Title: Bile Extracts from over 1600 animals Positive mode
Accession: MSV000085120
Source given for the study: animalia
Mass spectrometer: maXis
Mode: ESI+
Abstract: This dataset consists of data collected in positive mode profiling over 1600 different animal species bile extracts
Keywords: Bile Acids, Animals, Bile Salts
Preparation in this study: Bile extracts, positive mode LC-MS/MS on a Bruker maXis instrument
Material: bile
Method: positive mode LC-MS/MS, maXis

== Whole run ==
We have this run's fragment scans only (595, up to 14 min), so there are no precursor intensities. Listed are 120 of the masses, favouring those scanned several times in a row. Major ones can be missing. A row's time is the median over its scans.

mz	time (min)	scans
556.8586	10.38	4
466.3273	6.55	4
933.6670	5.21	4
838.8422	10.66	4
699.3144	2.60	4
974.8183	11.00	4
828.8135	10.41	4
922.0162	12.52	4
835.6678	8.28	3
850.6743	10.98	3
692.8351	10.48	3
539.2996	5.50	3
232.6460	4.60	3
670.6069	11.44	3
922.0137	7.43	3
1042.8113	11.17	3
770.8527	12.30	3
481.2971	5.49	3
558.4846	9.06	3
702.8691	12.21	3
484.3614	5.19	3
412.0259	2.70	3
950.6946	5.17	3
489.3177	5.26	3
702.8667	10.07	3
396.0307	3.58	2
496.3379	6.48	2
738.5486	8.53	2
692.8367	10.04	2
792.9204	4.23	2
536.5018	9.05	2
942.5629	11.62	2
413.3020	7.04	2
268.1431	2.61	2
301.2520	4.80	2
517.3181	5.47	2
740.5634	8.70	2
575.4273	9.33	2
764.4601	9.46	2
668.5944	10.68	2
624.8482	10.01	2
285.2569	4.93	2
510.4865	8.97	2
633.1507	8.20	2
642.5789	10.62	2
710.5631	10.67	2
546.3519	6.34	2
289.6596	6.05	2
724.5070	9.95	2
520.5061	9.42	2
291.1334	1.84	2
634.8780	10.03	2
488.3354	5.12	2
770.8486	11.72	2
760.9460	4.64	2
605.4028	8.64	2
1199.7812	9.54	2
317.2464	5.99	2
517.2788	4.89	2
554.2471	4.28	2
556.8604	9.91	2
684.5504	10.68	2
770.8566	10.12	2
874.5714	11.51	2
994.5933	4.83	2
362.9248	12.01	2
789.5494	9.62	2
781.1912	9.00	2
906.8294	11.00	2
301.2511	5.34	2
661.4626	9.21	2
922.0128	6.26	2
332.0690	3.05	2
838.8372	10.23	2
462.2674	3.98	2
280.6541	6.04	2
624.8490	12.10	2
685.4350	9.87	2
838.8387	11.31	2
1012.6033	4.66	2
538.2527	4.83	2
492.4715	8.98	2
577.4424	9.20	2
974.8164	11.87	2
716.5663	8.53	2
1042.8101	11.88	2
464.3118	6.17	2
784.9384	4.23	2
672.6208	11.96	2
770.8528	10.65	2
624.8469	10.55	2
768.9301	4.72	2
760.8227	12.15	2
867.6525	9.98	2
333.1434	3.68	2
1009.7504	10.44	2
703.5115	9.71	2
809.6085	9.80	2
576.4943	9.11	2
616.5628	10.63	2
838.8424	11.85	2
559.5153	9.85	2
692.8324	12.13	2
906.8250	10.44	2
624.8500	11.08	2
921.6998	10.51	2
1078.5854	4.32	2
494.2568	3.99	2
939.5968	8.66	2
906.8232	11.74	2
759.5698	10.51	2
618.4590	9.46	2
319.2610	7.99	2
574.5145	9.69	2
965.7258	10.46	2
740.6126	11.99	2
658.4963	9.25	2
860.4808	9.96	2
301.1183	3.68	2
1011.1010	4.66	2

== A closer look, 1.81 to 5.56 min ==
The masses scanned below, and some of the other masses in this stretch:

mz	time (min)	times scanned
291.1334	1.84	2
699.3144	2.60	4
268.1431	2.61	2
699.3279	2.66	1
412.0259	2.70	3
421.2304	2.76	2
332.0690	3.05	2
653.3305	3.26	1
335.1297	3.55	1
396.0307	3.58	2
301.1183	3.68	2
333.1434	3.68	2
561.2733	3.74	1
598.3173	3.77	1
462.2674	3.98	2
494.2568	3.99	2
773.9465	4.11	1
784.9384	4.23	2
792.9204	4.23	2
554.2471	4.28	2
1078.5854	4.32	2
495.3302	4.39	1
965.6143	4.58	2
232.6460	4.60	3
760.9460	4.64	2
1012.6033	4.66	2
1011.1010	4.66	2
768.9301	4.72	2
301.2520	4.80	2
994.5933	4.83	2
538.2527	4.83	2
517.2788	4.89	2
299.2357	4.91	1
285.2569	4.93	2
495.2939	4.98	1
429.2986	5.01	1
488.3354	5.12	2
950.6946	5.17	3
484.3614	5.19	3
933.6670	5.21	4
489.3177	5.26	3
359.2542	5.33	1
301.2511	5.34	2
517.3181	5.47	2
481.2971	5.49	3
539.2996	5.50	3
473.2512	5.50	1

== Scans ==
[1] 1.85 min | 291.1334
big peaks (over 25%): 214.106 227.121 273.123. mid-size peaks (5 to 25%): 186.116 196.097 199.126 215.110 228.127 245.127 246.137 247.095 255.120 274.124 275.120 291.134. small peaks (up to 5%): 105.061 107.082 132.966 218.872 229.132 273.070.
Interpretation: Likely formula C15H18N2O4 ([M+H]+, ion C15H19N2O4+).
Peak assignments:
107.082 = C3H11N2O2+
196.097 = C10H14NO3+ (loss of C5H5NO)
214.106 = C10H16NO4+ (loss of C5H3N)
229.132 = C14H17N2O+ (loss of CH2O3)
245.127 = C14H17N2O2+ (loss of CH2O2)
247.095 = C14H15O4+ (loss of CH4N2)
273.123 = C15H17N2O3+ (loss of H2O)
291.134 = C15H19N2O4+ precursor

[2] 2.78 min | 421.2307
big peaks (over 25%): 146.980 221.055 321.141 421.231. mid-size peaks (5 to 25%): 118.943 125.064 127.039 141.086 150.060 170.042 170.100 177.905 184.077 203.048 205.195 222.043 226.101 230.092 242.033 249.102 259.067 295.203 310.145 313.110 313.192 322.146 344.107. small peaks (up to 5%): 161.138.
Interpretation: C18H39O7P, [M+Na]+: Tri(butoxyethyl)phosphate or an isomer (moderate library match). CCCCOCCOP(=O)(OCCOCCCC)OCCOCCCC.
Peak assignments:
146.980 = C2H5NaO4P+
321.141 = C12H27NaO6P+
421.231 = C18H39NaO7P+ precursor

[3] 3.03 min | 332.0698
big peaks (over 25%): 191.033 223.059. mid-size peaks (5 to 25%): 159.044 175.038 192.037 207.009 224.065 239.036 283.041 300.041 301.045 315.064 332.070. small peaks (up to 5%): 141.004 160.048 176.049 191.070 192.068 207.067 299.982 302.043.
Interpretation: Likely formula C15H13N3O4S ([M+H]+, ion C15H14N3O4S+).
Peak assignments:
159.044 = C10H7O2+
175.038 = C10H7O3+
191.033 = C10H7O4+
191.070 = C11H11O3+
239.036 = C11H11O4S+ (loss of C4H3N3)
300.041 = C14H10N3O3S+ (loss of CH4O)
332.070 = C15H14N3O4S+ precursor
Possible structures for C15H13N3O4S [M+H]+ (probability):
COC(=O)Nc1nc2ccc(S(=O)c3ccc(O)cc3)cc2[nH]1, p=15%
none of these, p=85%

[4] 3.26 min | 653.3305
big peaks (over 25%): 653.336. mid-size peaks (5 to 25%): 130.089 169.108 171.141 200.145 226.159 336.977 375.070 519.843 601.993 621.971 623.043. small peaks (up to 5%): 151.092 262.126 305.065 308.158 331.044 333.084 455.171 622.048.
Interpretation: Tentative composition C28H54NaO15+. This ion alone may not settle the call.

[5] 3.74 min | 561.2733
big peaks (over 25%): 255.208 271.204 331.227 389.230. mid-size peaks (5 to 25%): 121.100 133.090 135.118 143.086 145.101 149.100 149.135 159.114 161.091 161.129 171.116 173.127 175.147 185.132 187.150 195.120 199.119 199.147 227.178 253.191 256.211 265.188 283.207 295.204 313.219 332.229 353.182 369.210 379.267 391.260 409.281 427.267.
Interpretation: Fragments with one fitting formula: 145.101 C11H13+, 143.086 C11H11+.

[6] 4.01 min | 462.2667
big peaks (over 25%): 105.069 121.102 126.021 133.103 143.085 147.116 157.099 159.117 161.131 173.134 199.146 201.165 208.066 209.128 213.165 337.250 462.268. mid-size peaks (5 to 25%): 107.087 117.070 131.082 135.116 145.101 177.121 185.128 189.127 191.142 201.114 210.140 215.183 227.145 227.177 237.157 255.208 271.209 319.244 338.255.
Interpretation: Tentative composition C26H40NO4S+.
Peak assignments:
105.069 = C8H9+
117.070 = C9H9+
126.021 = C2H8NO3S+
133.103 = C7H17S+
135.116 = C10H15+
143.085 = C11H11+
145.101 = C11H13+
147.116 = C11H15+
157.099 = C12H13+
159.117 = C12H15+
161.131 = C12H17+
173.134 = C10H21S+
189.127 = C13H17O+
191.142 = C13H19O+
199.146 = C15H19+
215.183 = C13H27S+
227.145 = C13H23OS+
227.177 = C17H23+
255.208 = C19H27+
271.209 = C16H31OS+
319.244 = C21H35S+
337.250 = C24H33O+
462.268 = C26H40NO4S+ precursor

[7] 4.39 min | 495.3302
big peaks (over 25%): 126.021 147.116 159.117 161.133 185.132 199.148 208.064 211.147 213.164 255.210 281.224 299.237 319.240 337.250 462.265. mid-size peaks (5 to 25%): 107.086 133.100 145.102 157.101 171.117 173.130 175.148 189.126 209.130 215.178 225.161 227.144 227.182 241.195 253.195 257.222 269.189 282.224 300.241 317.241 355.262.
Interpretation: Tentative composition C28H47O7+.
Peak assignments:
107.086 = C8H11+
133.100 = C10H13+
147.116 = C11H15+
157.101 = C12H13+
159.117 = C12H15+
171.117 = C13H15+
173.130 = C13H17+
175.148 = C13H19+
185.132 = C14H17+
189.126 = C13H17O+
199.148 = C15H19+
211.147 = C16H19+
213.164 = C16H21+
215.178 = C16H23+
225.161 = C17H21+
227.144 = C16H19O+
241.195 = C18H25+
253.195 = C19H25+
255.210 = C19H27+
269.189 = C19H25O+
299.237 = C21H31O+

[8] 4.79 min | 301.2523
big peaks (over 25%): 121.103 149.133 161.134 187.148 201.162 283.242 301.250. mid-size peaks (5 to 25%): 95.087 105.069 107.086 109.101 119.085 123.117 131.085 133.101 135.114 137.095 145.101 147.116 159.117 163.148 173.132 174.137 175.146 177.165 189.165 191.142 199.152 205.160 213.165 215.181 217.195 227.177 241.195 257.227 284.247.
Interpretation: The ion is C21H33O+.
Peak assignments:
105.069 = C8H9+
107.086 = C8H11+
109.101 = C8H13+
119.085 = C9H11+
123.117 = C9H15+
131.085 = C10H11+
133.101 = C10H13+
137.095 = C9H13O+
145.101 = C11H13+
147.116 = C11H15+
149.133 = C11H17+
159.117 = C12H15+
163.148 = C12H19+
173.132 = C13H17+
175.146 = C13H19+
187.148 = C14H19+
191.142 = C13H19O+
201.162 = C15H21+
217.195 = C16H25+ (loss of C5H8O)
227.177 = C17H23+ (loss of C4H10O)
241.195 = C18H25+ (loss of C3H8O)
257.227 = C19H29+ (loss of C2H4O)
283.242 = C21H31+ (loss of H2O)
301.250 = C21H33O+ precursor

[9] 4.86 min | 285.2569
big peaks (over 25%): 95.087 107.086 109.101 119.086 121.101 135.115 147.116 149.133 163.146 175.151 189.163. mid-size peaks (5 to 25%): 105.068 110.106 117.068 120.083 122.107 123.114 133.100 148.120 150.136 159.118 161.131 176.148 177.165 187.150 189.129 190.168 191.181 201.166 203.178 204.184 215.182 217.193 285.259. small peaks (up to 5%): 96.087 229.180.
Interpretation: The ion is C21H33+.
Peak assignments:
107.086 = C8H11+
109.101 = C8H13+
117.068 = C9H9+
119.086 = C9H11+
121.101 = C9H13+
133.100 = C10H13+
135.115 = C10H15+
147.116 = C11H15+
149.133 = C11H17+
161.131 = C12H17+
163.146 = C12H19+
189.163 = C14H21+ (loss of C7H12)
203.178 = C15H23+ (loss of C6H10)
217.193 = C16H25+ (loss of C5H8)
285.259 = C21H33+ precursor

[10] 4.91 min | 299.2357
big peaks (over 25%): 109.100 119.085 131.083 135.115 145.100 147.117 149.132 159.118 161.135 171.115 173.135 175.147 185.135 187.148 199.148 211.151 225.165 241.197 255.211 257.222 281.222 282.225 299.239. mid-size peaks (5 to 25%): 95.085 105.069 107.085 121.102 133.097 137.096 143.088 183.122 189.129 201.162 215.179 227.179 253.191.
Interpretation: The ion is C21H31O+.
Peak assignments:
95.085 = C7H11+
105.069 = C8H9+
107.085 = C8H11+
109.100 = C8H13+
119.085 = C9H11+
121.102 = C9H13+
135.115 = C10H15+
137.096 = C9H13O+
145.100 = C11H13+
147.117 = C11H15+
149.132 = C11H17+
171.115 = C13H15+
175.147 = C13H19+
187.148 = C14H19+
199.148 = C15H19+
201.162 = C15H21+ (loss of C6H10O)
215.179 = C16H23+ (loss of C5H8O)
227.179 = C17H23+ (loss of C4H8O)
255.211 = C19H27+ (loss of C2H4O)
299.239 = C21H31O+ precursor
Possible structures (probability):
CC(=O)C1(O)CCC2C3CCC4CC(O)CCC4(C)C3CCC21C as [M+H-2H2O]+, p=27%
5beta-pregnan-3,20-dione, CC(=O)C1CCC2C3CCC4CC(=O)CCC4(C)C3CCC12C as [M+H-H2O]+, p=14%
none of these, p=59%

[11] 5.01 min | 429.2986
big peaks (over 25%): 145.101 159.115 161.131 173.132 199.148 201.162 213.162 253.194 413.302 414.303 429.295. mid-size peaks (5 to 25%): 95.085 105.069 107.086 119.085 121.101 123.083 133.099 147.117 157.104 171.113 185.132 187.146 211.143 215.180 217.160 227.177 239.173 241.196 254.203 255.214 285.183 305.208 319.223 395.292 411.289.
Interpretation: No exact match. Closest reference: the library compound, CC(CCCC(CO)C(=O)O)C1CCC2C3C(O)CC4CC(O)CCC4(C)C3CC(O)C12C ([M+H-2H2O]+ 431.3156), shifted by -2.0157 (-H2). 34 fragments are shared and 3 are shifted. Ion formula C27H41O4+. The link is tentative.
Peak assignments:
95.085 = C7H11+
105.069 = C8H9+
107.086 = C8H11+
119.085 = C9H11+
121.101 = C9H13+
133.099 = C10H13+
145.101 = C11H13+
147.117 = C11H15+
159.115 = C12H15+
161.131 = C12H17+
173.132 = C13H17+
185.132 = C14H17+
187.146 = C14H19+
199.148 = C15H19+
201.162 = C15H21+
213.162 = C16H21+
215.180 = C16H23+
227.177 = C17H23+
241.196 = C18H25+
253.194 = C19H25+
285.183 = C19H25O2+
305.208 = C19H29O3+
319.223 = C20H31O3+
411.289 = C27H39O3+ (loss of H2O)
429.295 = C27H41O4+ precursor

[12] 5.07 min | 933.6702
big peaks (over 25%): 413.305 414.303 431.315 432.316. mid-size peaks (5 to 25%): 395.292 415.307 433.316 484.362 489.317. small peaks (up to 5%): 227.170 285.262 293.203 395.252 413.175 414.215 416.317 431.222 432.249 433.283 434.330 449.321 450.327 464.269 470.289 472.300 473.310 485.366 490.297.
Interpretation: The ion is C54H93O12+.
Peak assignments:
395.292 = C27H39O2+
413.305 = C27H41O3+
431.315 = C27H43O4+

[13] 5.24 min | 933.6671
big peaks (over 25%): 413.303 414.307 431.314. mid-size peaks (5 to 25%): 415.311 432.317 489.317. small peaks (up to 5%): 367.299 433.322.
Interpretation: The ion is C54H93O12+.
Peak assignments:
413.303 = C27H41O3+
431.314 = C27H43O4+

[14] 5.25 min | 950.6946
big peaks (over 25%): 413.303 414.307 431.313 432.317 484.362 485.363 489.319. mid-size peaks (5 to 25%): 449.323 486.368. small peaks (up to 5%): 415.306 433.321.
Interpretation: [2M+NH4]+ of C27H46O6; a weak lead is CC(CCCC(CO)C(=O)O)C1CCC2C3C(O)CC4CC(O)CCC4(C)C3CC(O)C12C or something close to it. This ion alone may not settle the call.
Peak assignments:
413.303 = C27H41O3+
431.313 = C27H43O4+
449.323 = C27H45O5+
484.362 = C27H50NO6+
489.319 = C29H45O6+

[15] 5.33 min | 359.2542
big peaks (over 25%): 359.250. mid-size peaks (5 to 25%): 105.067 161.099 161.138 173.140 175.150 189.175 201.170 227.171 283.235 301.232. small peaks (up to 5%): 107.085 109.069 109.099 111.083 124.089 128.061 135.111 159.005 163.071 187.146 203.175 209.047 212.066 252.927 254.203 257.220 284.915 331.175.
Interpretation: Fragments with one fitting formula: 161.138 C6H17N4O+, 107.085 C8H11+.

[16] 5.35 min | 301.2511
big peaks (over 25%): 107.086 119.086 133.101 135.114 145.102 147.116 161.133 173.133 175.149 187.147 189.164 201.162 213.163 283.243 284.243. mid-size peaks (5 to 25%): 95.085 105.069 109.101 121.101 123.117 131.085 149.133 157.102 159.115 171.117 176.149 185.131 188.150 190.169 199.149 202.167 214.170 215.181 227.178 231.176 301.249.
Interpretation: The ion is C21H33O+. Likely class: Steroids and steroid derivatives.
Peak assignments:
95.085 = C7H11+
105.069 = C8H9+
107.086 = C8H11+
109.101 = C8H13+
119.086 = C9H11+
121.101 = C9H13+
123.117 = C9H15+
131.085 = C10H11+
133.101 = C10H13+
145.102 = C11H13+
147.116 = C11H15+
149.133 = C11H17+
159.115 = C12H15+
161.133 = C12H17+
171.117 = C13H15+
173.133 = C13H17+
175.149 = C13H19+
185.131 = C14H17+
187.147 = C14H19+
189.164 = C14H21+
199.149 = C15H19+
201.162 = C15H21+
213.163 = C16H21+ (loss of C5H12O)
227.178 = C17H23+ (loss of C4H10O)
283.243 = C21H31+ (loss of H2O)
301.249 = C21H33O+ precursor

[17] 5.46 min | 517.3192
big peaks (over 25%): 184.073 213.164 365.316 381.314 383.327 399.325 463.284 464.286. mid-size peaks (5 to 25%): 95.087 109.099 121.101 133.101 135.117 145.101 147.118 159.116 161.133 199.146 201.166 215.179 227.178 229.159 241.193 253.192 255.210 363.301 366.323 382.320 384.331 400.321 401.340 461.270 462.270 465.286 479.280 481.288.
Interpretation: Likely formula C27H48O7S ([M+H]+, ion C27H49O7S+).
Peak assignments:
95.087 = C7H11+
121.101 = C9H13+
133.101 = C10H13+
135.117 = C10H15+
145.101 = C11H13+
159.116 = C12H15+
161.133 = C12H17+
199.146 = C15H19+
201.166 = C12H25S+
213.164 = C16H21+
215.179 = C16H23+
227.178 = C17H23+
229.159 = C16H21O+
241.193 = C18H25+
253.192 = C19H25+
255.210 = C19H27+
381.314 = C24H45OS+
399.325 = C24H47O2S+
401.340 = C24H49O2S+
463.284 = C27H43O4S+ (loss of 3 H2O)
Possible structures for C27H48O7S [M+H]+ (probability):
CC(CCCC(C)C1CCC2C3C(O)CC4CC(O)CCC4(C)C3CC(O)C12C)COS(=O)(=O)O (in silico), p=13%
none of these, p=87%

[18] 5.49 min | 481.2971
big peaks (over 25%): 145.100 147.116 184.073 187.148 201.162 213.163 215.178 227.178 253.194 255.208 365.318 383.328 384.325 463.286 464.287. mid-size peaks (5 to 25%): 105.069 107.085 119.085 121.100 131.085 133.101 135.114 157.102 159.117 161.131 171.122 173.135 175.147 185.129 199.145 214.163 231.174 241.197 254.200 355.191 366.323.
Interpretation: Comes out with scan 17, and the two masses fit one molecule, C27H48O7S, as [M+H]+ there and [M+H-2H2O]+ here. That would make the ion C27H45O5S+.
Peak assignments:
105.069 = C8H9+
107.085 = C8H11+
119.085 = C9H11+
121.100 = C9H13+
131.085 = C10H11+
133.101 = C10H13+
145.100 = C11H13+
147.116 = C11H15+
157.102 = C12H13+
159.117 = C12H15+
161.131 = C12H17+
173.135 = C10H21S+
175.147 = C13H19+
187.148 = C14H19+
201.162 = C15H21+
213.163 = C16H21+
215.178 = C16H23+
227.178 = C17H23+
231.174 = C16H23O+
241.197 = C15H29S+
253.194 = C19H25+
255.208 = C19H27+
355.191 = C19H31O4S+
383.328 = C27H43O+ (loss of H2O4S)
463.286 = C27H43O4S+ (loss of H2O)

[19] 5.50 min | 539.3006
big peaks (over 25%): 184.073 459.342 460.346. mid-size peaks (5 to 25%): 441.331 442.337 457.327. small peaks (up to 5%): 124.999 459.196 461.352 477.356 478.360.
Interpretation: Appears at about the same time as scan 17, and the two masses fit one molecule, C27H48O7S, as [M+H]+ there and [M+Na]+ here. That would make the ion C27H48NaO7S+.
Peak assignments:
441.331 = C27H46NaO3+ (loss of H2O4S)
457.327 = C27H46NaO4+ (loss of H2O3S)
459.342 = C27H48NaO4+ (loss of SO3)

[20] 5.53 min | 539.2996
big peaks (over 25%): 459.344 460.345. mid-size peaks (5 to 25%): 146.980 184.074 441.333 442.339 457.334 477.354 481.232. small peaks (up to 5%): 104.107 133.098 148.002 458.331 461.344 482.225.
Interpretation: Appears at about the same time as scan 17, and together they fit one molecule, C27H48O7S, as [M+H]+ there and [M+Na]+ here. The ion is then C27H48NaO7S+.
Peak assignments:
441.333 = C27H46NaO3+ (loss of H2O4S)
459.344 = C27H48NaO4+ (loss of SO3)

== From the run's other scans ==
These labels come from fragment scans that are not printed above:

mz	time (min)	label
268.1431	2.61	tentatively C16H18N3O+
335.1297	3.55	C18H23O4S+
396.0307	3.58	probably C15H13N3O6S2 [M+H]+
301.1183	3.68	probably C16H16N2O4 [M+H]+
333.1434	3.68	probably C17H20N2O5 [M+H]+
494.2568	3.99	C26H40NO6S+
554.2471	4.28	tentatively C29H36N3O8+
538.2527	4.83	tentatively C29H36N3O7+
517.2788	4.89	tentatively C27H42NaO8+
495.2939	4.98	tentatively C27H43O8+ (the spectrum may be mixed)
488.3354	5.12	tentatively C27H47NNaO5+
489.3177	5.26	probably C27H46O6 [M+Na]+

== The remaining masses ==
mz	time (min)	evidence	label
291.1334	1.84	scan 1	probably C15H18N2O4 [M+H]+
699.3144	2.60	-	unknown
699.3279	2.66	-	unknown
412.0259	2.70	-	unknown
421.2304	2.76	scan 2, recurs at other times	tentatively Tri(butoxyethyl)phosphate or an isomer, C18H39O7P [M+Na]+, usually a lab contaminant (perhaps background, or a peak's tail)
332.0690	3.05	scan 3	probably C15H13N3O4S [M+H]+
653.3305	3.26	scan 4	tentatively C28H54NaO15+
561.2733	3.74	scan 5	unknown
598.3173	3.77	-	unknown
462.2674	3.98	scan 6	tentatively C26H40NO4S+
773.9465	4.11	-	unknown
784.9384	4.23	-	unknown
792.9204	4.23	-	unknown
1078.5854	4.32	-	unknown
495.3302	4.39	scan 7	tentatively C28H47O7+
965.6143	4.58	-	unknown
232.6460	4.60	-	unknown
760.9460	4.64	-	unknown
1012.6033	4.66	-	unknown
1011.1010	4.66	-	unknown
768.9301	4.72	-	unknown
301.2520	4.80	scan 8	C21H33O+
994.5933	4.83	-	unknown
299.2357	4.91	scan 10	C21H31O+
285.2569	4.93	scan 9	C21H33+
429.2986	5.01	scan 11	C27H41O4+
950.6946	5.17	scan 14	tentatively CC(CCCC(CO)C(=O)O)C1CCC2C3C(O)CC4CC(O)CCC4(C)C3CC(O)C12C or an isomer, C27H46O6 [2M+NH4]+
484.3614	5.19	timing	probably [M+NH4]+ of the molecule that gives 950.6946 (C27H46O6)
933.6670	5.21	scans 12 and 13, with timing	probably [2M+H]+ of the molecule that gives 950.6946 (C27H46O6)
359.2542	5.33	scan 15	unknown
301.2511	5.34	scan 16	C21H33O+
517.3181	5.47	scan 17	probably C27H48O7S [M+H]+
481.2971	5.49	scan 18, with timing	probably [M+H-2H2O]+ of the molecule that gives 517.3181 (C27H48O7S)
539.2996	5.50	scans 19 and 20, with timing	probably [M+Na]+ of the molecule that gives 517.3181 (C27H48O7S)
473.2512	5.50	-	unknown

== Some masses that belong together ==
- At 5.17 min, 3 masses probably come from one molecule, tentatively CC(CCCC(CO)C(=O)O)C1CCC2C3C(O)CC4CC(O)CCC4(C)C3CC(O)C12C or an isomer (C27H46O6): 950.6946 [2M+NH4]+, 484.3614 [M+NH4]+ and 933.6670 [2M+H]+.
- At 5.47 min, 3 masses probably come from one molecule, C27H48O7S: 517.3181 [M+H]+, 539.2996 [M+Na]+ and 481.2971 [M+H-2H2O]+.